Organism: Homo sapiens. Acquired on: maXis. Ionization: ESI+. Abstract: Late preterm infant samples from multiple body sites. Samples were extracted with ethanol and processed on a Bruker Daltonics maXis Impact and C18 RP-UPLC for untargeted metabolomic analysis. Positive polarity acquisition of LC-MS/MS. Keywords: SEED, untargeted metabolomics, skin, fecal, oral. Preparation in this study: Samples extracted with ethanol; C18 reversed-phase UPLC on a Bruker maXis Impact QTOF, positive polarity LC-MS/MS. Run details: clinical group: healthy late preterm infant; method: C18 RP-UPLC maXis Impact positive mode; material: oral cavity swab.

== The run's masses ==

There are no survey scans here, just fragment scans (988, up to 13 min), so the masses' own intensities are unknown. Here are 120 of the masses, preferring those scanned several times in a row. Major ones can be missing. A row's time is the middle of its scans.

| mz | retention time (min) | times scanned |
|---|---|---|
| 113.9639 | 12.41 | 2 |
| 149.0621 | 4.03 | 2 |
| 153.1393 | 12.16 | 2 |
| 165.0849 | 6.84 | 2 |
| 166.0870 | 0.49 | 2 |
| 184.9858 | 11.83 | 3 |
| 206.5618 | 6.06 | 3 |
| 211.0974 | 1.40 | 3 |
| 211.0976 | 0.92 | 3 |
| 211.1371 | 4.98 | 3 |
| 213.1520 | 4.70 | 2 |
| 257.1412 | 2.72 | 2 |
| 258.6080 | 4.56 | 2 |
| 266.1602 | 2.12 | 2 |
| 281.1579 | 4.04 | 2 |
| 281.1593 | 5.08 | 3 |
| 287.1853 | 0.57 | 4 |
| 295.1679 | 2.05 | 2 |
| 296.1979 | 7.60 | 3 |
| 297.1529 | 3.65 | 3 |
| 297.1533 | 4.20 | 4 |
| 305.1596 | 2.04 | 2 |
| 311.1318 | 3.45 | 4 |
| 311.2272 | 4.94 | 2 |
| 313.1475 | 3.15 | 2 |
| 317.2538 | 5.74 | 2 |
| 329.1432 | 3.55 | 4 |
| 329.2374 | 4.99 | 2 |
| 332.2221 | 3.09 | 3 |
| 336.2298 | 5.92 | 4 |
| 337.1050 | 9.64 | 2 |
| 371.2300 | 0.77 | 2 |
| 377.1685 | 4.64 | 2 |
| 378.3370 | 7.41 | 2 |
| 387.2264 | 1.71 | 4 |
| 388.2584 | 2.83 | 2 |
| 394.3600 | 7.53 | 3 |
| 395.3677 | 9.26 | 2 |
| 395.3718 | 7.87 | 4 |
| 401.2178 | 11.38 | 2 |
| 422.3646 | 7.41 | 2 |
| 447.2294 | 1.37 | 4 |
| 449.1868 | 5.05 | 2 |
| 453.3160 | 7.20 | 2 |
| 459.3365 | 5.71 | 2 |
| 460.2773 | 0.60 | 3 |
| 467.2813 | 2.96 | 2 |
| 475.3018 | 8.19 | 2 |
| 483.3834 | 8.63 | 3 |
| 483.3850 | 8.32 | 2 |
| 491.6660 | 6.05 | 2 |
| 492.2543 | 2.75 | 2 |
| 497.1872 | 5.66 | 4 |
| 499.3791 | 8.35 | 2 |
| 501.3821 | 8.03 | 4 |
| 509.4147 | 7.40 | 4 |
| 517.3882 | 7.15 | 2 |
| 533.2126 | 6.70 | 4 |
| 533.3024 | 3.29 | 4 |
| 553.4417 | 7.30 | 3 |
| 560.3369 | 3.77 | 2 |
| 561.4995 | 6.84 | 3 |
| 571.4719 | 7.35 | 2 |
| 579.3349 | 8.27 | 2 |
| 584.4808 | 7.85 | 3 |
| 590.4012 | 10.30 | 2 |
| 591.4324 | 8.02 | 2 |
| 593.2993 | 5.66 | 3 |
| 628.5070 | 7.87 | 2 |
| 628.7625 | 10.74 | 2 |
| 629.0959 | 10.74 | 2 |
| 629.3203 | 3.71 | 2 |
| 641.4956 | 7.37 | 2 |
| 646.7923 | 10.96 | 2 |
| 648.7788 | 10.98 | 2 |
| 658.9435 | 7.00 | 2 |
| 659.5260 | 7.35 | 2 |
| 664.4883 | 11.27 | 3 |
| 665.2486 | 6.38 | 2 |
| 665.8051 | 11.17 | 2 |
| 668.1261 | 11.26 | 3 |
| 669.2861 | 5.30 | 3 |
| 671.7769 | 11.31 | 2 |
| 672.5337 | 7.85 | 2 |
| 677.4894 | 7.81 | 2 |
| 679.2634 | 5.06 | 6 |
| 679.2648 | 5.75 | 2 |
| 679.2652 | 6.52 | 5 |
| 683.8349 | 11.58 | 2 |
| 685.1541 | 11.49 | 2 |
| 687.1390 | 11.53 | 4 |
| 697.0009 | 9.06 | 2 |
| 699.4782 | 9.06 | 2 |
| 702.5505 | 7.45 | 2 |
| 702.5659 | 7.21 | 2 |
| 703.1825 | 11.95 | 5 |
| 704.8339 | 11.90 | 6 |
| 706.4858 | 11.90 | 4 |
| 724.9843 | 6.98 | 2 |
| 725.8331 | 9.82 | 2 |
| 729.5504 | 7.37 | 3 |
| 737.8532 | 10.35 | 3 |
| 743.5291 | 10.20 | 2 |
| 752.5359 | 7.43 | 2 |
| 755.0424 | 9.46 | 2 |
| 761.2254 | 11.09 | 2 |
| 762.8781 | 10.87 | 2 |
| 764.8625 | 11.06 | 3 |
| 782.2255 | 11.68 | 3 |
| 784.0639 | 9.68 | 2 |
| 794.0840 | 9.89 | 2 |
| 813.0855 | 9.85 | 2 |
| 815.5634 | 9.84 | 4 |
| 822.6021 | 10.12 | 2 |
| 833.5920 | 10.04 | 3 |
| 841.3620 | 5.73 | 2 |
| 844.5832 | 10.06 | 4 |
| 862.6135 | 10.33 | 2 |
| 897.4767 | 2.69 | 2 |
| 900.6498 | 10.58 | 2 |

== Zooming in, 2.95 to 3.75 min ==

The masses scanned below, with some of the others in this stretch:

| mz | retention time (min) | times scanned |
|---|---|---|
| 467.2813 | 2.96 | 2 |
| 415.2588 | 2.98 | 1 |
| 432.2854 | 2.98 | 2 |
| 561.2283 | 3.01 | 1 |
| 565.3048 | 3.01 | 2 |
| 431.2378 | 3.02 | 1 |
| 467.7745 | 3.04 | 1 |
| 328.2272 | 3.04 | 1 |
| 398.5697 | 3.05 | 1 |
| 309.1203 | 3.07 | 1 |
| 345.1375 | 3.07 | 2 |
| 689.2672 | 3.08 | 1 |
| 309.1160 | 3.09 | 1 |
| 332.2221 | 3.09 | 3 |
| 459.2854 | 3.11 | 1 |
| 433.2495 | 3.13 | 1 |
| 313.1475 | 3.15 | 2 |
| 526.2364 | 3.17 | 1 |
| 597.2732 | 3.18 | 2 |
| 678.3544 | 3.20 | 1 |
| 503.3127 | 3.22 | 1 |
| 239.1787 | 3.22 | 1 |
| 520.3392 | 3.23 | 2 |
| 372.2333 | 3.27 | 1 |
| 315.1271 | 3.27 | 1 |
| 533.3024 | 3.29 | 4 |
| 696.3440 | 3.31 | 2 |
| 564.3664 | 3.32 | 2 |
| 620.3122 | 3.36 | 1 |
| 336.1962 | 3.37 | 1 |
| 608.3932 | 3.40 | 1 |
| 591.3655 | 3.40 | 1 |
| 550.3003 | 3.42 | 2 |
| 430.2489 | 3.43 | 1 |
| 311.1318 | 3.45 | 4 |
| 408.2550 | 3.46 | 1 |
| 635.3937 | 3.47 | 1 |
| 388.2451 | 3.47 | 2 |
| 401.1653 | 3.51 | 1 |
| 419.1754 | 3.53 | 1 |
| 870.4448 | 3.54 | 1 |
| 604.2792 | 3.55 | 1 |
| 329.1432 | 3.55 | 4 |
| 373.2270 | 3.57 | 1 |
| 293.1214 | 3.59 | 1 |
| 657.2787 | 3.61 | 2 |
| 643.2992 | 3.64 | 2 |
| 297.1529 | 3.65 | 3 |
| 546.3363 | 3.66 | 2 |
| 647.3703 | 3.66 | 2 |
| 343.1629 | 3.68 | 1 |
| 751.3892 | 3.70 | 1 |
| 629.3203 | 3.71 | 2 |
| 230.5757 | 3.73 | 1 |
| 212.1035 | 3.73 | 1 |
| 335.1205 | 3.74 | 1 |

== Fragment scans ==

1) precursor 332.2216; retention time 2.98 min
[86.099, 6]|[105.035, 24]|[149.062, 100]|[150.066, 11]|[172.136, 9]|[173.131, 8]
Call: Likely formula C15H29N3O5 ([M+H]+, ion C15H30N3O5+). This scan alone may not settle the call. Estimated probability 0.75.
Peaks:
  105.035 C7H5O+
  149.062 C9H9O2+
  172.136 C9H18NO2+
  173.131 C13H17+
Structure candidates for C15H29N3O5 [M+H]+, most likely first:
  Ser-Leu-Leu, CC(C)CC(NC(=O)C(CC(C)C)NC(=O)C(N)CO)C(=O)O (11%)
  Ser-Ile-Leu, CCC(C)C(NC(=O)C(N)CO)C(=O)NC(CC(C)C)C(=O)O (3%)
  Ser-Leu-Ile, CCC(C)C(NC(=O)C(CC(C)C)NC(=O)C(N)CO)C(=O)O (3%)
  Ser-Ile-Ile, CCC(C)C(NC(=O)C(NC(=O)C(N)CO)C(C)CC)C(=O)O (3%)
  other (80%)

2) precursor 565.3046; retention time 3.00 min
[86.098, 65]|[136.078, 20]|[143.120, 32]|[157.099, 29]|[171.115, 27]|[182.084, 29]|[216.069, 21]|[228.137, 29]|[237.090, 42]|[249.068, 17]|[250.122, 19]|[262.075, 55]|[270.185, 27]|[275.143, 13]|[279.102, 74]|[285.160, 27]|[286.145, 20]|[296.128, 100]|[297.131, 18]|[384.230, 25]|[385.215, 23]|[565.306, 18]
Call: Likely formula C26H40N6O8 ([M+H]+, ion C26H41N6O8+). Estimated probability 0.85. Class: Polypeptides. This scan alone may not settle the call.
Peaks:
  86.098 C5H12N+
  136.078 C8H10NO+
  143.120 C7H15N2O+
  157.099 C7H13N2O2+
  171.115 C8H15N2O2+
  216.069 C12H10NO3+
  249.068 C15H9N2O2+
  565.306 C26H41N6O8+ precursor
Structure candidates for C26H40N6O8 [M+H]+, most likely first:
  CC(C)CC(NC(=O)CNC(=O)C(N)C(C)C)C(=O)NC(CC(N)=O)C(=O)NC(Cc1ccc(O)cc1)C(=O)O (in silico) (11%)
  other (89%)

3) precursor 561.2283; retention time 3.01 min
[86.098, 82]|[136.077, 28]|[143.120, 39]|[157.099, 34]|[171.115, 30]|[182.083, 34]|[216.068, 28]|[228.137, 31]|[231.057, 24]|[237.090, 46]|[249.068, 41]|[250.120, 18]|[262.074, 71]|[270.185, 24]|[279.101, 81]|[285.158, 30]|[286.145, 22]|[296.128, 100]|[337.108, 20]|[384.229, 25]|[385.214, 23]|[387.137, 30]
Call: By mass alone: 86.098 C5H12N+. Commonly read as 86.098 (leucine or isoleucine immonium), though other structures fit.

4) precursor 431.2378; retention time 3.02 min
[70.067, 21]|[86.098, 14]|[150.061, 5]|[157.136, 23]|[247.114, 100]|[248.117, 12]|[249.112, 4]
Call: Likely formula C19H34N4O5S ([M+H]+, ion C19H35N4O5S+). Estimated probability 0.83. Class: Polypeptides. This scan alone may not settle the call.
Peaks:
  70.067 C4H8N+
  86.098 C5H12N+
  150.061 C5H12NO2S+
  157.136 C8H17N2O+
  247.114 C10H19N2O3S+
  249.112 C14H17O4+
Structure candidates for C19H34N4O5S [M+H]+, most likely first:
  CCC(C)C(NC(=O)C(C)N)C(=O)N1CCCC1C(=O)NC(CCSC)C(=O)O (15%)
  CSCCC(NC(=O)C1CCCN1C(=O)C(CC(C)C)NC(=O)C(C)N)C(=O)O (4%)
  other (81%)

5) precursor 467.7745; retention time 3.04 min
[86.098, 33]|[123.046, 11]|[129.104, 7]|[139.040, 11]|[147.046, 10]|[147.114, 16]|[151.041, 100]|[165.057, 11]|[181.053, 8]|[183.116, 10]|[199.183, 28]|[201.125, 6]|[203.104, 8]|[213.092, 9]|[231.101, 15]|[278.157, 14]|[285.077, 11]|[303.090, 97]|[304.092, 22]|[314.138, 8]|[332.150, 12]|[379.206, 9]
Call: By mass alone: 129.104 C6H13N2O+, 86.098 C5H12N+. Commonly read as 86.098 (leucine or isoleucine immonium), though other structures fit.

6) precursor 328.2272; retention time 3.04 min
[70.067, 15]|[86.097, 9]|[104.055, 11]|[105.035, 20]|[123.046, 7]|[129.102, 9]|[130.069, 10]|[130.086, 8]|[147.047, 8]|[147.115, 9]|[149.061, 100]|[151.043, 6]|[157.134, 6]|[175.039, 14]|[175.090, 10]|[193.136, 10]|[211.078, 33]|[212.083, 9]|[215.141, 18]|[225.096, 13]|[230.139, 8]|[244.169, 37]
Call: Likely formula C16H29N3O4 ([M+H]+, ion C16H30N3O4+). This scan alone may not settle the call. Estimated probability 0.78.
Peaks:
  70.067 C4H8N+
  86.097 C5H12N+
  105.035 C7H5O+
  123.046 C7H7O2+
  129.102 C6H13N2O+
  130.086 C6H12NO2+
  147.115 C6H15N2O2+
  149.061 C9H9O2+
  157.134 C8H17N2O+
  175.039 C10H7O3+
  193.136 C11H17N2O+
  215.141 C10H19N2O3+
  230.139 C11H20NO4+ loss of C5H10N2

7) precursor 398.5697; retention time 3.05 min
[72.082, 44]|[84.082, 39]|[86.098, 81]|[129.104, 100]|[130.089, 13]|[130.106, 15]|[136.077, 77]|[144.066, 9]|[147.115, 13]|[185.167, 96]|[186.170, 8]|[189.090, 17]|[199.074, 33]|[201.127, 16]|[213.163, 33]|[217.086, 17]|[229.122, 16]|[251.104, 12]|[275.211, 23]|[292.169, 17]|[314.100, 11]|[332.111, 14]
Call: By mass alone: 86.098 C5H12N+, 84.082 C5H10N+, 72.082 C4H10N+. Commonly read as 86.098 (leucine or isoleucine immonium), 84.082 (lysine or pipecolate immonium), though other structures fit.

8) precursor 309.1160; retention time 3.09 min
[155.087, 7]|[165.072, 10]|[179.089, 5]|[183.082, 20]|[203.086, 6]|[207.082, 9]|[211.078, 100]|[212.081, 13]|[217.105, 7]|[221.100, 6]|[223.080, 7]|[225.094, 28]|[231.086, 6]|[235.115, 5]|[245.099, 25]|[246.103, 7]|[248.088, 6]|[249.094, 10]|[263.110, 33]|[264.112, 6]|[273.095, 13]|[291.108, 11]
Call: Likely formula C19H16O4 ([M+H]+, ion C19H17O4+). Estimated probability 0.77.
Peaks:
  155.087 C12H11+
  165.072 C13H9+
  183.082 C13H11O+
  203.086 C16H11+
  207.082 C15H11O+
  211.078 C14H11O2+ loss of C5H6O2
  217.105 C17H13+ loss of C2H4O4
  225.094 C15H13O2+ loss of C4H4O2
  235.115 C17H15O+ loss of C2H2O3
  245.099 C18H13O+ loss of CH2O2 + H2O
  249.094 C17H13O2+ loss of C2H4O2
  263.110 C18H15O2+ loss of CH2O2
  273.095 C19H13O2+ loss of 2 H2O
Structure candidates for C19H16O4 [M+H]+, most likely first:
  O=C1C=CC(=O)Cc2ccc(O)c(c2)-c2cc(ccc2O)CC1 (in silico) (9%)
  O=C1C=Cc2ccc(O)c(c2)-c2cc(ccc2O)CCC(=O)C1 (in silico) (4%)
  other (87%)

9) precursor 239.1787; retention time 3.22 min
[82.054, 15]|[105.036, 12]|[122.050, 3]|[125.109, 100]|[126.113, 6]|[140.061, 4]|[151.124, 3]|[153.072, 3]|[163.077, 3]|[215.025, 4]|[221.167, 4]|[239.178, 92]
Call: Ion formula probably C13H23N2O2+. This scan alone may not settle the call. Estimated probability 0.85.
Peaks:
  125.109 C7H13N2+
  221.167 C13H21N2O+ loss of H2O
  239.178 C13H23N2O2+ precursor

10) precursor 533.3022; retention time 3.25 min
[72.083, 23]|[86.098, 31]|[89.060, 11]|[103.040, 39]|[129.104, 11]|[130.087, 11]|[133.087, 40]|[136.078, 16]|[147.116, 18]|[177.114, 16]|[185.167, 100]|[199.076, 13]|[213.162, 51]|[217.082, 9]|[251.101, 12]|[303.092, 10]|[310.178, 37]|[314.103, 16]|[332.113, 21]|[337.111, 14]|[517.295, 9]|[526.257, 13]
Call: By mass alone: 89.060 C4H9O2+, 86.098 C5H12N+, 72.083 C4H10N+. Commonly read as 86.098 (leucine or isoleucine immonium), though other structures fit.

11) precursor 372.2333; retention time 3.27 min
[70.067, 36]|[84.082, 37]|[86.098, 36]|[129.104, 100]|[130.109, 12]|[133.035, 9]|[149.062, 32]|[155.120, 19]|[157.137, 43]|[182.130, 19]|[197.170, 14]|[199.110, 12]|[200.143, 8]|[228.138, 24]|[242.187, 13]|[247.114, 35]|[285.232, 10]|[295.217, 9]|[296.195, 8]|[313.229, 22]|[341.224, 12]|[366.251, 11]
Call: By mass alone: 86.098 C5H12N+, 84.082 C5H10N+, 70.067 C4H8N+. Commonly read as 86.098 (leucine or isoleucine immonium), 84.082 (lysine or pipecolate immonium), 70.067 (proline immonium), though other structures fit.

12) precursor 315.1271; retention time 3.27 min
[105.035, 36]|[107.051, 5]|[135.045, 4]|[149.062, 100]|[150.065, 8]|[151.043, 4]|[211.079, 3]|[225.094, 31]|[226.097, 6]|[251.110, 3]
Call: Likely Diethylene glycol dibenzoate, O=C(OCCOCCOC(=O)c1ccccc1)c1ccccc1 or a close isomer (C18H18O5, [M+H]+). Estimated probability 0.86.
Peaks:
  105.035 C7H5O+
  107.051 C7H7O+
  149.062 C9H9O2+
  225.094 C15H13O2+ loss of C3H6O3
Structure candidates for C18H18O5 [M+H]+, most likely first:
  Diethylene glycol dibenzoate, O=C(OCCOCCOC(=O)c1ccccc1)c1ccccc1 (47%)
  other (53%)

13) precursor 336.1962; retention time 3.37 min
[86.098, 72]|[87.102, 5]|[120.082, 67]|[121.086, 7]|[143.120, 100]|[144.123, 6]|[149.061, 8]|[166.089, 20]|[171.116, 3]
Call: Likely formula C17H25N3O4 ([M+H]+, ion C17H26N3O4+). Estimated probability 0.98.
Peaks:
  86.098 C5H12N+
  120.082 C8H10N+
  143.120 C7H15N2O+
  149.061 C9H9O2+
Structure candidates for C17H25N3O4 [M+H]+, most likely first:
  Gly-Ile-Phe, CCC(C)C(NC(=O)CN)C(=O)NC(Cc1ccccc1)C(=O)O (22%)
  Gly-Leu-Phe, CC(C)CC(NC(=O)CN)C(=O)NC(Cc1ccccc1)C(=O)O (19%)
  other (59%)

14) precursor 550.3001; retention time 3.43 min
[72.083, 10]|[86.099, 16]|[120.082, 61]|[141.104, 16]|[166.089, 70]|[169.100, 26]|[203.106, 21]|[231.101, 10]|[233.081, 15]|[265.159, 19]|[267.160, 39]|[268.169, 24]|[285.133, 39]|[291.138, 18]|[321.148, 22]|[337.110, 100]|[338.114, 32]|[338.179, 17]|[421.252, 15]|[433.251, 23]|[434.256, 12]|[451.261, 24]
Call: No annotation.

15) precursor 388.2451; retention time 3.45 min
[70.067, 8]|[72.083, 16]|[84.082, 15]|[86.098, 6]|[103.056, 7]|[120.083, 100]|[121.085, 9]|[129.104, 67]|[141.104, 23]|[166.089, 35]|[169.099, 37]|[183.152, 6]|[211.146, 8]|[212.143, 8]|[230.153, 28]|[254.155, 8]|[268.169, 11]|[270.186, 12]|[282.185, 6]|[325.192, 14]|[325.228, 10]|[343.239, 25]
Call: Candidate ion formulas, none certain: C18H34N3O6+ 0.10. By mass alone: 86.098 C5H12N+, 84.082 C5H10N+, 72.083 C4H10N+, 70.067 C4H8N+.

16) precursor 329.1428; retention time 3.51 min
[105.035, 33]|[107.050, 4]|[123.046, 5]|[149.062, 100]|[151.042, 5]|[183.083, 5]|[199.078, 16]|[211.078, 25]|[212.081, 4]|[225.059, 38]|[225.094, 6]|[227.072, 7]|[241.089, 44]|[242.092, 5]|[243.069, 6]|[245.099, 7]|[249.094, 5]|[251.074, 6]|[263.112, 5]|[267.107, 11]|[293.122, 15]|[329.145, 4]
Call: Likely formula C19H20O5 ([M+H]+, ion C19H21O5+). This scan alone may not settle the call. Estimated probability 0.84.
Peaks:
  105.035 C7H5O+
  107.050 C7H7O+
  123.046 C7H7O2+
  149.062 C9H9O2+
  183.083 C13H11O+
  199.078 C13H11O2+
  211.078 C14H11O2+
  225.094 C15H13O2+
  227.072 C14H11O3+
  241.089 C15H13O3+ loss of C4H8O2
  243.069 C14H11O4+ loss of C5H10O
  245.099 C18H13O+
  249.094 C17H13O2+
  251.074 C16H11O3+
  293.122 C19H17O3+ loss of 2 H2O
Structure candidates for C19H20O5 [M+H]+, most likely first:
  O=C1CCc2ccc(O)c(c2)-c2cc(ccc2O)CC(O)C(O)C1 (9%)
  Casuarinondiol, O=C1CCC(O)Cc2ccc(O)c(c2)-c2cc(ccc2O)CC1O (6%)
  O=C1CCc2ccc(O)c(c2)-c2cc(ccc2O)CC(O)CC1O (5%)
  other (80%)

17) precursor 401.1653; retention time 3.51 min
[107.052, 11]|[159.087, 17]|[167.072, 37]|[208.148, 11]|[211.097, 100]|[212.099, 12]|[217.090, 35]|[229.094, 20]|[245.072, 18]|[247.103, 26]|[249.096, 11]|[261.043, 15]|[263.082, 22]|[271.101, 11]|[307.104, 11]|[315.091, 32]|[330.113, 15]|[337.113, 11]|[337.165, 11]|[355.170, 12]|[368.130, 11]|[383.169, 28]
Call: Candidate ion formulas, none certain: C20H25N4O3S+ 0.18.

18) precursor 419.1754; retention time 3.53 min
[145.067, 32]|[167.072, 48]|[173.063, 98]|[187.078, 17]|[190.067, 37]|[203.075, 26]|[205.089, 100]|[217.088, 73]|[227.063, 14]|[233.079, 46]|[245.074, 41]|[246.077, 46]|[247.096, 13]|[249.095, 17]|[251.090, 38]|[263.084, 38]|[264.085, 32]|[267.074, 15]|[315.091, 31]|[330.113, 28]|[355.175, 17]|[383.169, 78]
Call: Candidate ion formulas, none certain: C20H27N4O4S+ 0.12.

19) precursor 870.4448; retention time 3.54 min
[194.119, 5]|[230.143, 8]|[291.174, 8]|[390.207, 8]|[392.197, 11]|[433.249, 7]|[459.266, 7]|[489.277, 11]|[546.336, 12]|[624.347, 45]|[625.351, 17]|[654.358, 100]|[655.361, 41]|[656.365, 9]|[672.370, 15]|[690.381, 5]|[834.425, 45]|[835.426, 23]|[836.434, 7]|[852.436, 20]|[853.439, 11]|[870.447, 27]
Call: Neutral losses: H2O to 852.436, 2 H2O to 834.425, C12H20O10 to 546.336.

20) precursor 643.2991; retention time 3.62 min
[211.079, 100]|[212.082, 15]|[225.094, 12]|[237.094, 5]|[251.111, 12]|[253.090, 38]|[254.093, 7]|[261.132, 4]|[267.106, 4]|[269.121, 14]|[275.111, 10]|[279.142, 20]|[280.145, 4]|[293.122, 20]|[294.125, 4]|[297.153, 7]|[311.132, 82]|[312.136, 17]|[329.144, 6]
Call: Candidate ion formulas, none certain: C31H47O14+ 0.15.

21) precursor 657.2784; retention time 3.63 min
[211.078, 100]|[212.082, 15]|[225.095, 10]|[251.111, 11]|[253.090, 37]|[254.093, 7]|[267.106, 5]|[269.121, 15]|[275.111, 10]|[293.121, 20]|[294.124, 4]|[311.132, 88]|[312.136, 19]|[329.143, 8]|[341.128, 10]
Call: Ion formula probably C38H41O10+. Estimated probability 0.83. Class: Diarylheptanoids.
Peaks:
  211.078 C14H11O2+
  225.095 C15H13O2+
  251.111 C17H15O2+
  253.090 C16H13O3+
  275.111 C12H19O7+
  341.128 C16H21O8+

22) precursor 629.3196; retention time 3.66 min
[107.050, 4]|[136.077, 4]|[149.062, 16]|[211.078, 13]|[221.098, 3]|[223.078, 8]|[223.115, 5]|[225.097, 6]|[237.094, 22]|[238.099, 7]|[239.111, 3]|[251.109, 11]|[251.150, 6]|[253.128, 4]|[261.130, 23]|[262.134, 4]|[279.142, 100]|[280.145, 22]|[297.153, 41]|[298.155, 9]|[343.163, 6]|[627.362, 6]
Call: Ion formula probably C38H45O8+. This scan alone may not settle the call. Estimated probability 0.83.
Peaks:
  149.062 C9H9O2+
  211.078 C14H11O2+
  223.078 C15H11O2+
  223.115 C16H15O+
  225.097 C8H17O7+
  237.094 C16H13O2+
  251.109 C17H15O2+
  251.150 C11H23O6+
  261.130 C19H17O+

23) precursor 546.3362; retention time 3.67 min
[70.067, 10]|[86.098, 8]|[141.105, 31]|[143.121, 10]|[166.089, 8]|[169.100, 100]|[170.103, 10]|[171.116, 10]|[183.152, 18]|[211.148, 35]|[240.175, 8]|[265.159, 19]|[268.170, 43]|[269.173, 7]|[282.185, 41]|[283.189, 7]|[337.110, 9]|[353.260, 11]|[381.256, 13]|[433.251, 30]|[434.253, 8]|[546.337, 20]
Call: Tentatively CCC(C)C(N)C(=O)N1CCCC1C(=O)NC(C)C(=O)NC(C(=O)NC(Cc1ccccc1)C(=O)O)C(C)C or a related isomer (C28H43N5O6, [M+H]+). Estimated probability 0.52. Class: Polypeptides.
Peaks:
  70.067 C4H8N+
  86.098 C5H12N+
  141.105 C7H13N2O+
  166.089 C9H12NO2+
  169.100 C8H13N2O2+
  171.116 C8H15N2O2+
  211.148 C16H19+
  240.175 C17H22N+
  265.159 C19H21O+
  546.337 C28H44N5O6+ precursor
Structure candidates for C28H43N5O6 [M+H]+, most likely first:
  CCC(C)C(N)C(=O)N1CCCC1C(=O)NC(C)C(=O)NC(C(=O)NC(Cc1ccccc1)C(=O)O)C(C)C (41%)
  CC(C)CC(N)C(=O)N1CCCC1C(=O)NC(C)C(=O)NC(C(=O)NC(Cc1ccccc1)C(=O)O)C(C)C (in silico) (4%)
  other (55%)

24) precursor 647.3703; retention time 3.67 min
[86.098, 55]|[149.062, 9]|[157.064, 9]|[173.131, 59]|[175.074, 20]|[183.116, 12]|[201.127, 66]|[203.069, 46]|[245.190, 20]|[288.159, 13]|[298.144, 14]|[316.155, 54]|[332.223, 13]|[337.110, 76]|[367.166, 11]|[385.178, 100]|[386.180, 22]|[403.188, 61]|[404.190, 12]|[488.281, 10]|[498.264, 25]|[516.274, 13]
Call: Tentatively CCC(C)C(NC(=O)C(CC(=O)O)NC(=O)C(N)CO)C(=O)NC(CO)C(=O)NC(CC(C)C)C(=O)NC(CC(C)C)C(=O)O or a related isomer (C28H50N6O11, [M+H]+). Estimated probability 0.51.
Peaks:
  86.098 C5H12N+
  149.062 C9H9O2+
  173.131 C8H17N2O2+
  183.116 C14H15+
  245.190 C17H25O+
  367.166 C16H23N4O6+
  385.178 C16H25N4O7+
  403.188 C16H27N4O8+

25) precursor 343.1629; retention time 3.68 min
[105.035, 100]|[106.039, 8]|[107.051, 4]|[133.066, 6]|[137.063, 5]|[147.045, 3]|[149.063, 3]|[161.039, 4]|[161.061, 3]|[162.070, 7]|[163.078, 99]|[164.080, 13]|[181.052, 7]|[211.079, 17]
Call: Candidate ion formulas, none certain: C14H23N4O6+ 0.09.

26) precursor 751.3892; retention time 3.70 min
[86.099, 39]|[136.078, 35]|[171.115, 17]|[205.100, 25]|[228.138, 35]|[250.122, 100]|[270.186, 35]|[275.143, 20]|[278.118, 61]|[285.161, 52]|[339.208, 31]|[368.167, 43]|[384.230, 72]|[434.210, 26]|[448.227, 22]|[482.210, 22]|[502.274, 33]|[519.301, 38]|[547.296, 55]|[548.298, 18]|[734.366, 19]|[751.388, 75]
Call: Neutral losses: NH3 to 734.366. By mass alone: 86.099 C5H12N+. Commonly read as 86.099 (leucine or isoleucine immonium), though other structures fit.

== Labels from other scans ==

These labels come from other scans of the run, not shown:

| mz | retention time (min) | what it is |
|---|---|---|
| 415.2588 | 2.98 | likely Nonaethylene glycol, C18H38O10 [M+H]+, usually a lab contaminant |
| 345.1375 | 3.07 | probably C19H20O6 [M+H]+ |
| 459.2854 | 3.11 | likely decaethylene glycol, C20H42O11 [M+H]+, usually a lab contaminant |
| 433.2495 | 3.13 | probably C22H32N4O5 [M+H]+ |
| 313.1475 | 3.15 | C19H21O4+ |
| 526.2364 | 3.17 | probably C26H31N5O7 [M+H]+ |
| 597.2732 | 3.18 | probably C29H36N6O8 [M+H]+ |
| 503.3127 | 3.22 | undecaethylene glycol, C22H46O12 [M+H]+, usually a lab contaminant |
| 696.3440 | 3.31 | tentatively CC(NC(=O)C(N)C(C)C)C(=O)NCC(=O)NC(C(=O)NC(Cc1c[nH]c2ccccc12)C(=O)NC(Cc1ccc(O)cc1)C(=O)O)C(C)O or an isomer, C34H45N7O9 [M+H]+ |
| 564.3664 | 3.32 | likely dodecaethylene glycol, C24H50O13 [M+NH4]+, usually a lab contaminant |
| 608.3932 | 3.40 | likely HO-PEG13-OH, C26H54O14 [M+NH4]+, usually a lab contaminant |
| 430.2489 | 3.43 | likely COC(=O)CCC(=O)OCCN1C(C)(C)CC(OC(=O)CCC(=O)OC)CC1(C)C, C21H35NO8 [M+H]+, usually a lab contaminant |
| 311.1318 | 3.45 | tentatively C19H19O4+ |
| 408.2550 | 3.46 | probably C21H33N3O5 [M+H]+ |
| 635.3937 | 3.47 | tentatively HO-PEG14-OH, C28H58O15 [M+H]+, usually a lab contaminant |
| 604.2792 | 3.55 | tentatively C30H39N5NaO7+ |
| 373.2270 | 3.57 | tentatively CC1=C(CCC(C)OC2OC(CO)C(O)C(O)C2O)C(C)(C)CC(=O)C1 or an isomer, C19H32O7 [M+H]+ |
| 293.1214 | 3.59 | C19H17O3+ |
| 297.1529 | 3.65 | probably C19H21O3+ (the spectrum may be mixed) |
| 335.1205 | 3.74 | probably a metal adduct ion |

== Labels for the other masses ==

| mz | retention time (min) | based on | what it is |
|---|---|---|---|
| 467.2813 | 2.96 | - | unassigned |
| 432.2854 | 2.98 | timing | probably [M+NH4]+ of the molecule that gives 415.2588 (likely Nonaethylene glycol), usually a lab contaminant |
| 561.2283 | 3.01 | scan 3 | unassigned |
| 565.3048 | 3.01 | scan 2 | probably C26H40N6O8 [M+H]+ |
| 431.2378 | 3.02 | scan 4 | probably C19H34N4O5S [M+H]+ |
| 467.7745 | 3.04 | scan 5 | unassigned |
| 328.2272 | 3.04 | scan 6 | probably C16H29N3O4 [M+H]+ |
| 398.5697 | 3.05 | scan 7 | unassigned |
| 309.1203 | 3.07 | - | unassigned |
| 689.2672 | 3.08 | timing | probably [2M+H]+ of the molecule that gives 345.1375 (C19H20O6) |
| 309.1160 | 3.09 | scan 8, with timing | probably [M+H-2H2O]+ of the molecule that gives 345.1375 (C19H20O6) |
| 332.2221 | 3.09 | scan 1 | probably C15H29N3O5 [M+H]+ |
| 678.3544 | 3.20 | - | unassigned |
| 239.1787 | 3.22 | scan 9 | tentatively C13H23N2O2+ |
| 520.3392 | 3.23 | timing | probably [M+NH4]+ of the molecule that gives 503.3127 (undecaethylene glycol), usually a lab contaminant |
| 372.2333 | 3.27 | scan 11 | unassigned |
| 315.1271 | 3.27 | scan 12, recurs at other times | likely Diethylene glycol dibenzoate or an isomer, C18H18O5 [M+H]+, usually a lab contaminant (perhaps background, or a peak's tail) |
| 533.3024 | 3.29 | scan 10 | unassigned |
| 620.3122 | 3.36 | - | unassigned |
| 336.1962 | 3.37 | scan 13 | probably C17H25N3O4 [M+H]+ |
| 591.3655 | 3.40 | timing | probably [M+H]+ of the molecule that gives 608.3932 (likely HO-PEG13-OH), usually a lab contaminant |
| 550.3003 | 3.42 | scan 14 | unassigned |
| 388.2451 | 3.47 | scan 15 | unassigned |
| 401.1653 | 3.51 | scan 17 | unassigned |
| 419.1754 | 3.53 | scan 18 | unassigned |
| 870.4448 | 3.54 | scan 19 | unassigned |
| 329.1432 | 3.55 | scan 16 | probably C19H20O5 [M+H]+ |
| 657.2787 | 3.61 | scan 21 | tentatively C38H41O10+ |
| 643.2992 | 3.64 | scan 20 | unassigned |
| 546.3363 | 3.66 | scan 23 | tentatively CCC(C)C(N)C(=O)N1CCCC1C(=O)NC(C)C(=O)NC(C(=O)NC(Cc1ccccc1)C(=O)O)C(C)C or an isomer, C28H43N5O6 [M+H]+ |
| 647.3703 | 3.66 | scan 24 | tentatively CCC(C)C(NC(=O)C(CC(=O)O)NC(=O)C(N)CO)C(=O)NC(CO)C(=O)NC(CC(C)C)C(=O)NC(CC(C)C)C(=O)O or an isomer, C28H50N6O11 [M+H]+ |
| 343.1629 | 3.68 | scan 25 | unassigned |
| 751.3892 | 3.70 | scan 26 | unassigned |
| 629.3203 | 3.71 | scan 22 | tentatively C38H45O8+ |
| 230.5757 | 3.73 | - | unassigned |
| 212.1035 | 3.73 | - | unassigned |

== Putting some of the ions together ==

- At 2.98 min, 2 masses probably come from one molecule, likely Nonaethylene glycol (C18H38O10), usually a lab contaminant: 415.2588 [M+H]+ and 432.2854 [M+NH4]+.
- At 3.07 min, 3 masses probably come from one molecule, C19H20O6: 345.1375 [M+H]+, 309.1160 [M+H-2H2O]+ and 689.2672 [2M+H]+.
- At 3.22 min, 2 masses probably come from one molecule, undecaethylene glycol (C22H46O12), usually a lab contaminant: 503.3127 [M+H]+ and 520.3392 [M+NH4]+.
- At 3.40 min, 2 masses probably come from one molecule, likely HO-PEG13-OH (C26H54O14), usually a lab contaminant: 608.3932 [M+NH4]+ and 591.3655 [M+H]+.